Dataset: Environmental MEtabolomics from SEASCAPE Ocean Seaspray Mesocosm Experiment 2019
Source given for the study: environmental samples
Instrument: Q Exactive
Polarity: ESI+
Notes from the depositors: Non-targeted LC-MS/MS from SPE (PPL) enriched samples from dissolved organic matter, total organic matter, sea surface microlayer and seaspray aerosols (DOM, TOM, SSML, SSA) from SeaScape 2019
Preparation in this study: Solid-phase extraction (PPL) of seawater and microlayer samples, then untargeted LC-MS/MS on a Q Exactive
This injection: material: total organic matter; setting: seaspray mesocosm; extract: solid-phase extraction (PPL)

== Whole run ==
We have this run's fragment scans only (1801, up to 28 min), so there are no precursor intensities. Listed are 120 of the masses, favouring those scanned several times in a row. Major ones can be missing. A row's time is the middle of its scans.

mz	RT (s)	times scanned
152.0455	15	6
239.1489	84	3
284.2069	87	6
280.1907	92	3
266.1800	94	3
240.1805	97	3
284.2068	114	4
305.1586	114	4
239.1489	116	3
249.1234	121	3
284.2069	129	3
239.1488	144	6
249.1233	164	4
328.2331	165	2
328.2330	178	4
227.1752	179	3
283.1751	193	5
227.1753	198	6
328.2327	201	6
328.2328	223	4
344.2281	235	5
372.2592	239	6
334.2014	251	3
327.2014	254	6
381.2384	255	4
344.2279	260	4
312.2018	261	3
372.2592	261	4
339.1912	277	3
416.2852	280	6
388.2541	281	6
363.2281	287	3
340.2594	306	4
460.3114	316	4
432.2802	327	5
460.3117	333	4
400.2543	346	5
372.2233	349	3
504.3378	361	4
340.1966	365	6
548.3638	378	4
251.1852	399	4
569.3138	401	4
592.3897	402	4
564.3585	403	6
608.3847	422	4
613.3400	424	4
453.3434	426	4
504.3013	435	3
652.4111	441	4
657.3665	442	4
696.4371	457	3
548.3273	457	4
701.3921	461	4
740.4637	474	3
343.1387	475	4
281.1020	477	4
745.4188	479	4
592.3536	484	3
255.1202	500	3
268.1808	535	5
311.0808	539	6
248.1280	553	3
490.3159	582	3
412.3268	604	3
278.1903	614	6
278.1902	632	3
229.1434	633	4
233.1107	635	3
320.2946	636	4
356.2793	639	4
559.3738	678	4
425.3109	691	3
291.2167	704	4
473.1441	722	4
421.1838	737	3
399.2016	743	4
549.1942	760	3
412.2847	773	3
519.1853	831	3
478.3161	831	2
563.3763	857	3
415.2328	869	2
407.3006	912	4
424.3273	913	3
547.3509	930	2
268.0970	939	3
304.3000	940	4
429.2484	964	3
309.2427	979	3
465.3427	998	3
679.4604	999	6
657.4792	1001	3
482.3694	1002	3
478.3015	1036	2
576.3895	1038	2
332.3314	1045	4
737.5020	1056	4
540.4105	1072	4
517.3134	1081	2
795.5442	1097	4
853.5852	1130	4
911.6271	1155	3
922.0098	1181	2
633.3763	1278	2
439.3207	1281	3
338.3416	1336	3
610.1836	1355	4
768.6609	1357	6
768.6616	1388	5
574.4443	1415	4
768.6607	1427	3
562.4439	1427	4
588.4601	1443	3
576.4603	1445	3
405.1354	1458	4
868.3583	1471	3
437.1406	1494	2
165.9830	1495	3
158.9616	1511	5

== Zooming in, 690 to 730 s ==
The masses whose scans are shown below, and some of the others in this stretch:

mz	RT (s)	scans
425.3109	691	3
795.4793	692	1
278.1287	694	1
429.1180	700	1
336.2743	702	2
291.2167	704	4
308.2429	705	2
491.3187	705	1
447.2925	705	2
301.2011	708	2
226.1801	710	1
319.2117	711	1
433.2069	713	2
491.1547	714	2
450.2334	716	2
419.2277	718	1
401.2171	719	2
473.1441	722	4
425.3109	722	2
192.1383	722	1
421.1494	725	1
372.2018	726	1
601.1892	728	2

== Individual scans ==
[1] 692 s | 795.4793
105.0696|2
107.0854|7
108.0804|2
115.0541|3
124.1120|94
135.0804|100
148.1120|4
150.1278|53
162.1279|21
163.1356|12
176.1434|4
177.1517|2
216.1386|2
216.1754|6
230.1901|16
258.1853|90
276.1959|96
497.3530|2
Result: By mass alone: 162.1279 C11H16N+, 150.1278 C10H16N+, 135.0804 C9H11O+, 124.1120 C8H14N+, 107.0854 C8H11+.

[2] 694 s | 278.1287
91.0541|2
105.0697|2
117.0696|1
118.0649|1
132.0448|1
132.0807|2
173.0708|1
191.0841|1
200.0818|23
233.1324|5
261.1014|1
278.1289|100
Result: Likely Coelenteramine, Nc1ncc(-c2ccc(O)cc2)nc1Cc1ccccc1 (C17H15N3O, [M+H]+).
Peak assignments:
  m/z 91.0541 C7H7+ benzyl/tropylium
  m/z 105.0697 C8H9+
  m/z 117.0696 C9H9+
  m/z 118.0649 C8H8N+
  m/z 132.0807 C9H10N+
  m/z 173.0708 C10H9N2O+
  m/z 200.0818 C11H10N3O+ from *Cc1nc(-c2ccc(O)cc2)cnc1N
  m/z 278.1289 C17H16N3O+ precursor
Candidates for C17H15N3O [M+H]+, with the chance of each:
  Coelenteramine, Nc1ncc(-c2ccc(O)cc2)nc1Cc1ccccc1 (0.77)
  something else (0.23)

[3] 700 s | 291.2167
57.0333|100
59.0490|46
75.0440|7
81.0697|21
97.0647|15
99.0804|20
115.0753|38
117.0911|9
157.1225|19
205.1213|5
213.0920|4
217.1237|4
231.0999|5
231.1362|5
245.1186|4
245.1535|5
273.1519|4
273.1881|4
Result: [M+H]+ of C15H30O5; a weak lead is C=CCOCC(C)OCC(C)OCC(C)OCC(C)O or something close to it.
Peak assignments:
  m/z 57.0333 C3H5O+
  m/z 59.0490 C3H7O+
  m/z 75.0440 C3H7O2+
  m/z 81.0697 C6H9+
  m/z 97.0647 C6H9O+
  m/z 99.0804 C6H11O+
  m/z 115.0753 C6H11O2+
  m/z 117.0911 C6H13O2+
  m/z 157.1225 C9H17O2+
Candidates for C15H30O5 [M+H]+, with the chance of each:
  C=CCOCC(C)OCC(C)OCC(C)OCC(C)O (0.40)
  2-[2-[2-(2-prop-2-enoxypropoxy)propoxy]propoxy]propan-1-ol, C=CCOC(C)COC(C)COC(C)COC(C)CO (0.18)
  something else (0.42)

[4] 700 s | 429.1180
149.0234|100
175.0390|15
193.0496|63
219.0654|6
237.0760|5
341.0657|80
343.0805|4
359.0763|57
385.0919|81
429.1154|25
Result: The ion is C22H21O9+.
Peak assignments:
  m/z 149.0234 C8H5O3+
  m/z 175.0390 C10H7O3+
  m/z 193.0496 C10H9O4+
  m/z 219.0654 C12H11O4+
  m/z 237.0760 C12H13O5+
  m/z 341.0657 C18H13O7+ loss of C4H8O2
  m/z 343.0805 C18H15O7+ loss of C4H6O2
  m/z 359.0763 C18H15O8+ loss of C4H6O
  m/z 385.0919 C20H17O8+ loss of C2H4O
  m/z 429.1154 C22H21O9+ precursor

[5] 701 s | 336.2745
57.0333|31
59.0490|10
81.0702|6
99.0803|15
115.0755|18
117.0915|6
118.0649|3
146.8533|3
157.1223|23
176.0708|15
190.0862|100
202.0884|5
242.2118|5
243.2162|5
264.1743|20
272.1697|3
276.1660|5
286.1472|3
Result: The ion is C17H38NO5+. This scan alone may not settle the call.

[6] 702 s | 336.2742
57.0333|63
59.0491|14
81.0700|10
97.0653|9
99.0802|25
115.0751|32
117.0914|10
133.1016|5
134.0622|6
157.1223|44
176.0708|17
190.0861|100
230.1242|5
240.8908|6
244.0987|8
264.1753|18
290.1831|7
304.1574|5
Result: The ion is C17H38NO5+. This scan alone may not settle the call.
Peak assignments:
  m/z 57.0333 C3H5O+
  m/z 59.0491 C3H7O+
  m/z 81.0700 C6H9+
  m/z 97.0653 C6H9O+
  m/z 99.0802 C6H11O+
  m/z 115.0751 C6H11O2+
  m/z 117.0914 C6H13O2+
  m/z 133.1016 C10H13+
  m/z 157.1223 C9H17O2+

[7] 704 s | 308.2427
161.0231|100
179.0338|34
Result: Tentative composition C15H34NO5+. Another ion of the same compound would help confirm this.

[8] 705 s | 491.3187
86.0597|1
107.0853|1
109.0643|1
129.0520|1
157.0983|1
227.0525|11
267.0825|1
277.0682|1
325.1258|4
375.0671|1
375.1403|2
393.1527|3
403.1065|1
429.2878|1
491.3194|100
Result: By mass alone: 107.0853 C8H11+, 86.0597 C4H8NO+.

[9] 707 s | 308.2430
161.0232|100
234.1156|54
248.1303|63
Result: Tentative composition C15H34NO5+. Another ion of the same compound would help confirm this.

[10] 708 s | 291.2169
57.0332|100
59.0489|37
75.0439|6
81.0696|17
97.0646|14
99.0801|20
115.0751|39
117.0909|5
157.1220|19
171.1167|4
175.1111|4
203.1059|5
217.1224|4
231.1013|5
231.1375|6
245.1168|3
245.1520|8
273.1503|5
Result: [M+H]+ of C15H30O5; a weak lead is C=CCOCC(C)OCC(C)OCC(C)OCC(C)O or something close to it.
Peak assignments:
  m/z 57.0332 C3H5O+
  m/z 59.0489 C3H7O+
  m/z 75.0439 C3H7O2+
  m/z 81.0696 C6H9+
  m/z 97.0646 C6H9O+
  m/z 99.0801 C6H11O+
  m/z 115.0751 C6H11O2+
  m/z 117.0909 C6H13O2+
  m/z 157.1220 C9H17O2+
Candidates for C15H30O5 [M+H]+, with the chance of each:
  C=CCOCC(C)OCC(C)OCC(C)OCC(C)O (0.40)
  2-[2-[2-(2-prop-2-enoxypropoxy)propoxy]propoxy]propan-1-ol, C=CCOC(C)COC(C)COC(C)COC(C)CO (0.18)
  something else (0.42)

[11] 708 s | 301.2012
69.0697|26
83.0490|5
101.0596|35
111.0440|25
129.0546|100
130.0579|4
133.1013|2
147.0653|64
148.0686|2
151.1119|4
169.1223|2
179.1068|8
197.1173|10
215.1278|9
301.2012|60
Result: The ion is C16H29O5+.
Peak assignments:
  m/z 69.0697 C5H9+
  m/z 83.0490 C5H7O+
  m/z 101.0596 C5H9O2+
  m/z 111.0440 C6H7O2+
  m/z 129.0546 C6H9O3+
  m/z 147.0653 C6H11O4+
  m/z 197.1173 C11H17O3+
  m/z 215.1278 C11H19O4+ loss of C5H10O
  m/z 301.2012 C16H29O5+ precursor

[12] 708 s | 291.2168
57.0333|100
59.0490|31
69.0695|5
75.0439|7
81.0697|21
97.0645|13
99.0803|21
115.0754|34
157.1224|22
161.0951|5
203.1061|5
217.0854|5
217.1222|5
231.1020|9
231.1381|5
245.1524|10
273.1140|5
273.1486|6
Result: [M+H]+ of C15H30O5; a weak lead is C=CCOCC(C)OCC(C)OCC(C)OCC(C)O or something close to it.
Peak assignments:
  m/z 57.0333 C3H5O+
  m/z 59.0490 C3H7O+
  m/z 69.0695 C5H9+
  m/z 75.0439 C3H7O2+
  m/z 81.0697 C6H9+
  m/z 97.0645 C6H9O+
  m/z 99.0803 C6H11O+
  m/z 115.0754 C6H11O2+
  m/z 157.1224 C9H17O2+
Candidates for C15H30O5 [M+H]+, with the chance of each:
  C=CCOCC(C)OCC(C)OCC(C)OCC(C)O (0.37)
  2-[2-[2-(2-prop-2-enoxypropoxy)propoxy]propoxy]propan-1-ol, C=CCOC(C)COC(C)COC(C)COC(C)CO (0.12)
  something else (0.51)

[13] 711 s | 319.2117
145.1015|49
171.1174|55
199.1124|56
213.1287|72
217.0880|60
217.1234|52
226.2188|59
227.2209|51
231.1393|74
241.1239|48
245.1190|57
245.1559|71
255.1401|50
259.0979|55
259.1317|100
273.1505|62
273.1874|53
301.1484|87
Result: The ion is C16H31O6+. Another ion of the same compound would help confirm this.

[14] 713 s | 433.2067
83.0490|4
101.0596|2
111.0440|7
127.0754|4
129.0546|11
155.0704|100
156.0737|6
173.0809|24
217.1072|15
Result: The ion is C20H33O10+.
Peak assignments:
  m/z 111.0440 C6H7O2+
  m/z 129.0546 C6H9O3+
  m/z 155.0704 C8H11O3+
  m/z 173.0809 C8H13O4+
  m/z 217.1072 C10H17O5+

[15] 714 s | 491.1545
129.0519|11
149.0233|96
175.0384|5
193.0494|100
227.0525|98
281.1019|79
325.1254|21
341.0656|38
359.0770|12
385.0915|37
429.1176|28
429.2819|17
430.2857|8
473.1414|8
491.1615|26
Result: [M+H]+ of C24H26O11; a weak lead is O=C(OCCO)c1ccc(C(=O)OCCOC(=O)c2ccc(C(=O)OCCOCCO)cc2)cc1 or something close to it. Class: Carboxylic acids and derivatives. This scan alone may not settle the call.
Peak assignments:
  m/z 149.0233 C8H5O3+
  m/z 175.0384 C10H7O3+
  m/z 193.0494 C10H9O4+
  m/z 281.1019 C14H17O6+
  m/z 341.0656 C18H13O7+
  m/z 359.0770 C18H15O8+
  m/z 385.0915 C20H17O8+
  m/z 429.1176 C22H21O9+ loss of C2H6O2
Candidates for C24H26O11 [M+H]+, with the chance of each:
  O=C(OCCO)c1ccc(C(=O)OCCOC(=O)c2ccc(C(=O)OCCOCCO)cc2)cc1 (0.22)
  something else (0.78)

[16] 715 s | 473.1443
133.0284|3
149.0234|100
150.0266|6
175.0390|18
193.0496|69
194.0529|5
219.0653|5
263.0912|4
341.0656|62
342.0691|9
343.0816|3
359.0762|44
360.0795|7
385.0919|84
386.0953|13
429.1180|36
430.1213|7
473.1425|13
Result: [M+H]+ of C24H24O10; a weak lead is O=C1OCCOCCOC(=O)c2cccc(c2)C(=O)OCCOCCOC(=O)c2cccc1c2 or something close to it.
Peak assignments:
  m/z 149.0234 C8H5O3+
  m/z 175.0390 C10H7O3+
  m/z 193.0496 C10H9O4+
  m/z 219.0653 C12H11O4+
  m/z 263.0912 C14H15O5+
  m/z 341.0656 C18H13O7+
  m/z 359.0762 C18H15O8+
  m/z 385.0919 C20H17O8+ loss of C4H8O2
  m/z 429.1180 C22H21O9+ loss of C2H4O
  m/z 473.1425 C24H25O10+ precursor

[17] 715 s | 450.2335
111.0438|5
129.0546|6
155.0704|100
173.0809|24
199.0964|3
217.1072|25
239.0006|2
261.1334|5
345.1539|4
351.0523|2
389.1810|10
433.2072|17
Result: Likely 1,4,7,14,17,20-hexaoxacyclohexacosane-8,13,21,26-tetrone, O=C1CCCCC(=O)OCCOCCOC(=O)CCCCC(=O)OCCOCCO1 (C20H32O10, [M+NH4]+). Class: Carboxylic acids and derivatives.
Peak assignments:
  m/z 111.0438 C6H7O2+
  m/z 129.0546 C6H9O3+
  m/z 155.0704 C8H11O3+
  m/z 173.0809 C8H13O4+
  m/z 217.1072 C10H17O5+
  m/z 261.1334 C12H21O6+
  m/z 345.1539 C16H25O8+
  m/z 389.1810 C18H29O9+ loss of C2H7NO
  m/z 433.2072 C20H33O10+ loss of NH3
Candidates for C20H32O10 [M+NH4]+, with the chance of each:
  1,4,7,14,17,20-hexaoxacyclohexacosane-8,13,21,26-tetrone, O=C1CCCCC(=O)OCCOCCOC(=O)CCCCC(=O)OCCOCCO1 (0.72)
  something else (0.28)

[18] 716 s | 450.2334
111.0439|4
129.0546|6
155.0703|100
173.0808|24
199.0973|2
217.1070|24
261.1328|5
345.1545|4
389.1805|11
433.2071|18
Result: Likely 1,4,7,14,17,20-hexaoxacyclohexacosane-8,13,21,26-tetrone, O=C1CCCCC(=O)OCCOCCOC(=O)CCCCC(=O)OCCOCCO1 (C20H32O10, [M+NH4]+).
Peak assignments:
  m/z 111.0439 C6H7O2+
  m/z 129.0546 C6H9O3+
  m/z 155.0703 C8H11O3+
  m/z 173.0808 C8H13O4+
  m/z 217.1070 C10H17O5+
  m/z 261.1328 C12H21O6+
  m/z 389.1805 C18H29O9+ loss of C2H7NO
  m/z 433.2071 C20H33O10+ loss of NH3
Candidates for C20H32O10 [M+NH4]+, with the chance of each:
  1,4,7,14,17,20-hexaoxacyclohexacosane-8,13,21,26-tetrone, O=C1CCCCC(=O)OCCOCCOC(=O)CCCCC(=O)OCCOCCO1 (0.72)
  something else (0.28)

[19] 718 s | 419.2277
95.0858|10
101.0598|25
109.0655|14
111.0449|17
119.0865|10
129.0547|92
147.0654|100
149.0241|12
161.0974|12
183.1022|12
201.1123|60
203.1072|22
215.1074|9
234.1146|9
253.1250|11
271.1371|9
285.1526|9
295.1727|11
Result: Tentative composition C20H35O9+.
Peak assignments:
  m/z 95.0858 C7H11+
  m/z 101.0598 C5H9O2+
  m/z 109.0655 C7H9O+
  m/z 111.0449 C6H7O2+
  m/z 129.0547 C6H9O3+
  m/z 147.0654 C6H11O4+
  m/z 149.0241 C8H5O3+
  m/z 183.1022 C10H15O3+
  m/z 201.1123 C10H17O4+
  m/z 203.1072 C13H15O2+
  m/z 215.1074 C14H15O2+

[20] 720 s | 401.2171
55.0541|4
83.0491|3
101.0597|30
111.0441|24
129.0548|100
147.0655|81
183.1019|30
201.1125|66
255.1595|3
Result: The ion is C20H33O8+. Class: Carboxylic acids and derivatives.
Peak assignments:
  m/z 55.0541 C4H7+
  m/z 101.0597 C5H9O2+
  m/z 111.0441 C6H7O2+
  m/z 129.0548 C6H9O3+
  m/z 147.0655 C6H11O4+
  m/z 183.1019 C10H15O3+
  m/z 201.1125 C10H17O4+

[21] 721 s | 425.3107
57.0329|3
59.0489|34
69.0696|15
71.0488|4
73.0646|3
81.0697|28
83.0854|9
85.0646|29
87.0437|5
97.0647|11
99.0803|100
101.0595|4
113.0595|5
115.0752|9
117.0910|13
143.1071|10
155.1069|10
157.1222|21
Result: [M+H]+ of C21H44O8; a weak lead is PPG (7), CC(O)COC(C)COC(C)COC(C)COC(C)COC(C)COC(C)CO or something close to it.
Peak assignments:
  m/z 59.0489 C3H7O+
  m/z 69.0696 C5H9+
  m/z 81.0697 C6H9+
  m/z 83.0854 C6H11+
  m/z 85.0646 C5H9O+
  m/z 87.0437 C4H7O2+
  m/z 97.0647 C6H9O+
  m/z 99.0803 C6H11O+
  m/z 101.0595 C5H9O2+
  m/z 113.0595 C6H9O2+
  m/z 115.0752 C6H11O2+
  m/z 117.0910 C6H13O2+
  m/z 143.1071 C8H15O2+
  m/z 155.1069 C9H15O2+
  m/z 157.1222 C9H17O2+
Candidates for C21H44O8 [M+H]+, with the chance of each:
  PPG (7), CC(O)COC(C)COC(C)COC(C)COC(C)COC(C)COC(C)CO (0.10)
  something else (0.90)

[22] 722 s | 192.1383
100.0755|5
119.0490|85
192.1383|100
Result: The ion is C12H18NO+.
Peak assignments:
  m/z 100.0755 C5H10NO+ loss of C7H8
  m/z 119.0490 C8H7O+ loss of C4H11N
  m/z 192.1383 C12H18NO+ precursor

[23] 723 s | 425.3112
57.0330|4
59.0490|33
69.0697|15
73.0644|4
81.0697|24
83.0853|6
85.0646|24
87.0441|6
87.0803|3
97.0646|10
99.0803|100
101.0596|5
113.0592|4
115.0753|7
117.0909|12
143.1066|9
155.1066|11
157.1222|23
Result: [M+H]+ of C21H44O8; a weak lead is PPG (7), CC(O)COC(C)COC(C)COC(C)COC(C)COC(C)COC(C)CO or something close to it.
Peak assignments:
  m/z 59.0490 C3H7O+
  m/z 69.0697 C5H9+
  m/z 73.0644 C4H9O+
  m/z 81.0697 C6H9+
  m/z 83.0853 C6H11+
  m/z 85.0646 C5H9O+
  m/z 87.0441 C4H7O2+
  m/z 97.0646 C6H9O+
  m/z 99.0803 C6H11O+
  m/z 101.0596 C5H9O2+
  m/z 113.0592 C6H9O2+
  m/z 115.0753 C6H11O2+
  m/z 117.0909 C6H13O2+
  m/z 143.1066 C8H15O2+
  m/z 155.1066 C9H15O2+
  m/z 157.1222 C9H17O2+
Candidates for C21H44O8 [M+H]+, with the chance of each:
  PPG (7), CC(O)COC(C)COC(C)COC(C)COC(C)COC(C)COC(C)CO (0.10)
  something else (0.90)

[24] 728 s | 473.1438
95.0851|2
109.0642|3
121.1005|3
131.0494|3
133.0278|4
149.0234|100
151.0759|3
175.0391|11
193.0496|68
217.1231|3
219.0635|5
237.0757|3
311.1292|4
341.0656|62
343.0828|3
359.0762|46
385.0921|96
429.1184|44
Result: [M+H]+ of C24H24O10; a weak lead is O=C1OCCOCCOC(=O)c2cccc(c2)C(=O)OCCOCCOC(=O)c2cccc1c2 or something close to it.
Peak assignments:
  m/z 149.0234 C8H5O3+
  m/z 175.0391 C10H7O3+
  m/z 193.0496 C10H9O4+
  m/z 341.0656 C18H13O7+
  m/z 359.0762 C18H15O8+
  m/z 385.0921 C20H17O8+ loss of C4H8O2
  m/z 429.1184 C22H21O9+ loss of C2H4O

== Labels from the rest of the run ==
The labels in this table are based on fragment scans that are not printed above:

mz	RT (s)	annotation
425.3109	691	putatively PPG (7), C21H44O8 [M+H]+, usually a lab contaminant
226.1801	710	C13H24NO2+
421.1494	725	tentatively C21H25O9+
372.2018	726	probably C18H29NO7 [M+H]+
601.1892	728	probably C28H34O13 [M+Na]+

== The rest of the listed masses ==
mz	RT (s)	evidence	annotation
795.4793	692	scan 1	no label
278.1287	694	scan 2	likely Coelenteramine, C17H15N3O [M+H]+
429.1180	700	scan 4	C22H21O9+
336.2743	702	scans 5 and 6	probably C17H38NO5+
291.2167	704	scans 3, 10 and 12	tentatively C=CCOCC(C)OCC(C)OCC(C)OCC(C)O or an isomer, C15H30O5 [M+H]+, usually a lab contaminant
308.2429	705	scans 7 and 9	tentatively C15H34NO5+
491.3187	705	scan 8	no label
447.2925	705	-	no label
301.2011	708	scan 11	C16H29O5+
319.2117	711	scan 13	probably C16H31O6+
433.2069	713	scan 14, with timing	probably [M+H]+ of the molecule that gives 450.2334 (C20H32O10), usually a lab contaminant
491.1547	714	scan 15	tentatively O=C(OCCO)c1ccc(C(=O)OCCOC(=O)c2ccc(C(=O)OCCOCCO)cc2)cc1 or an isomer, C24H26O11 [M+H]+, usually a lab contaminant
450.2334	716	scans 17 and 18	likely 1,4,7,14,17,20-hexaoxacyclohexacosane-8,13,21,26-tetrone, C20H32O10 [M+NH4]+, usually a lab contaminant
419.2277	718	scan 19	tentatively C20H35O9+
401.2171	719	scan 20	C20H33O8+
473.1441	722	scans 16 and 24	tentatively O=C1OCCOCCOC(=O)c2cccc(c2)C(=O)OCCOCCOC(=O)c2cccc1c2 or an isomer, C24H24O10 [M+H]+, usually a lab contaminant
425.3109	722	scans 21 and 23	tentatively PPG (7) or an isomer, C21H44O8 [M+H]+, usually a lab contaminant
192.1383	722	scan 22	C12H18NO+

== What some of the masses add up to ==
- At 716 s, 2 masses probably come from one molecule, likely 1,4,7,14,17,20-hexaoxacyclohexacosane-8,13,21,26-tetrone (C20H32O10), usually a lab contaminant: 450.2334 [M+NH4]+ and 433.2069 [M+H]+.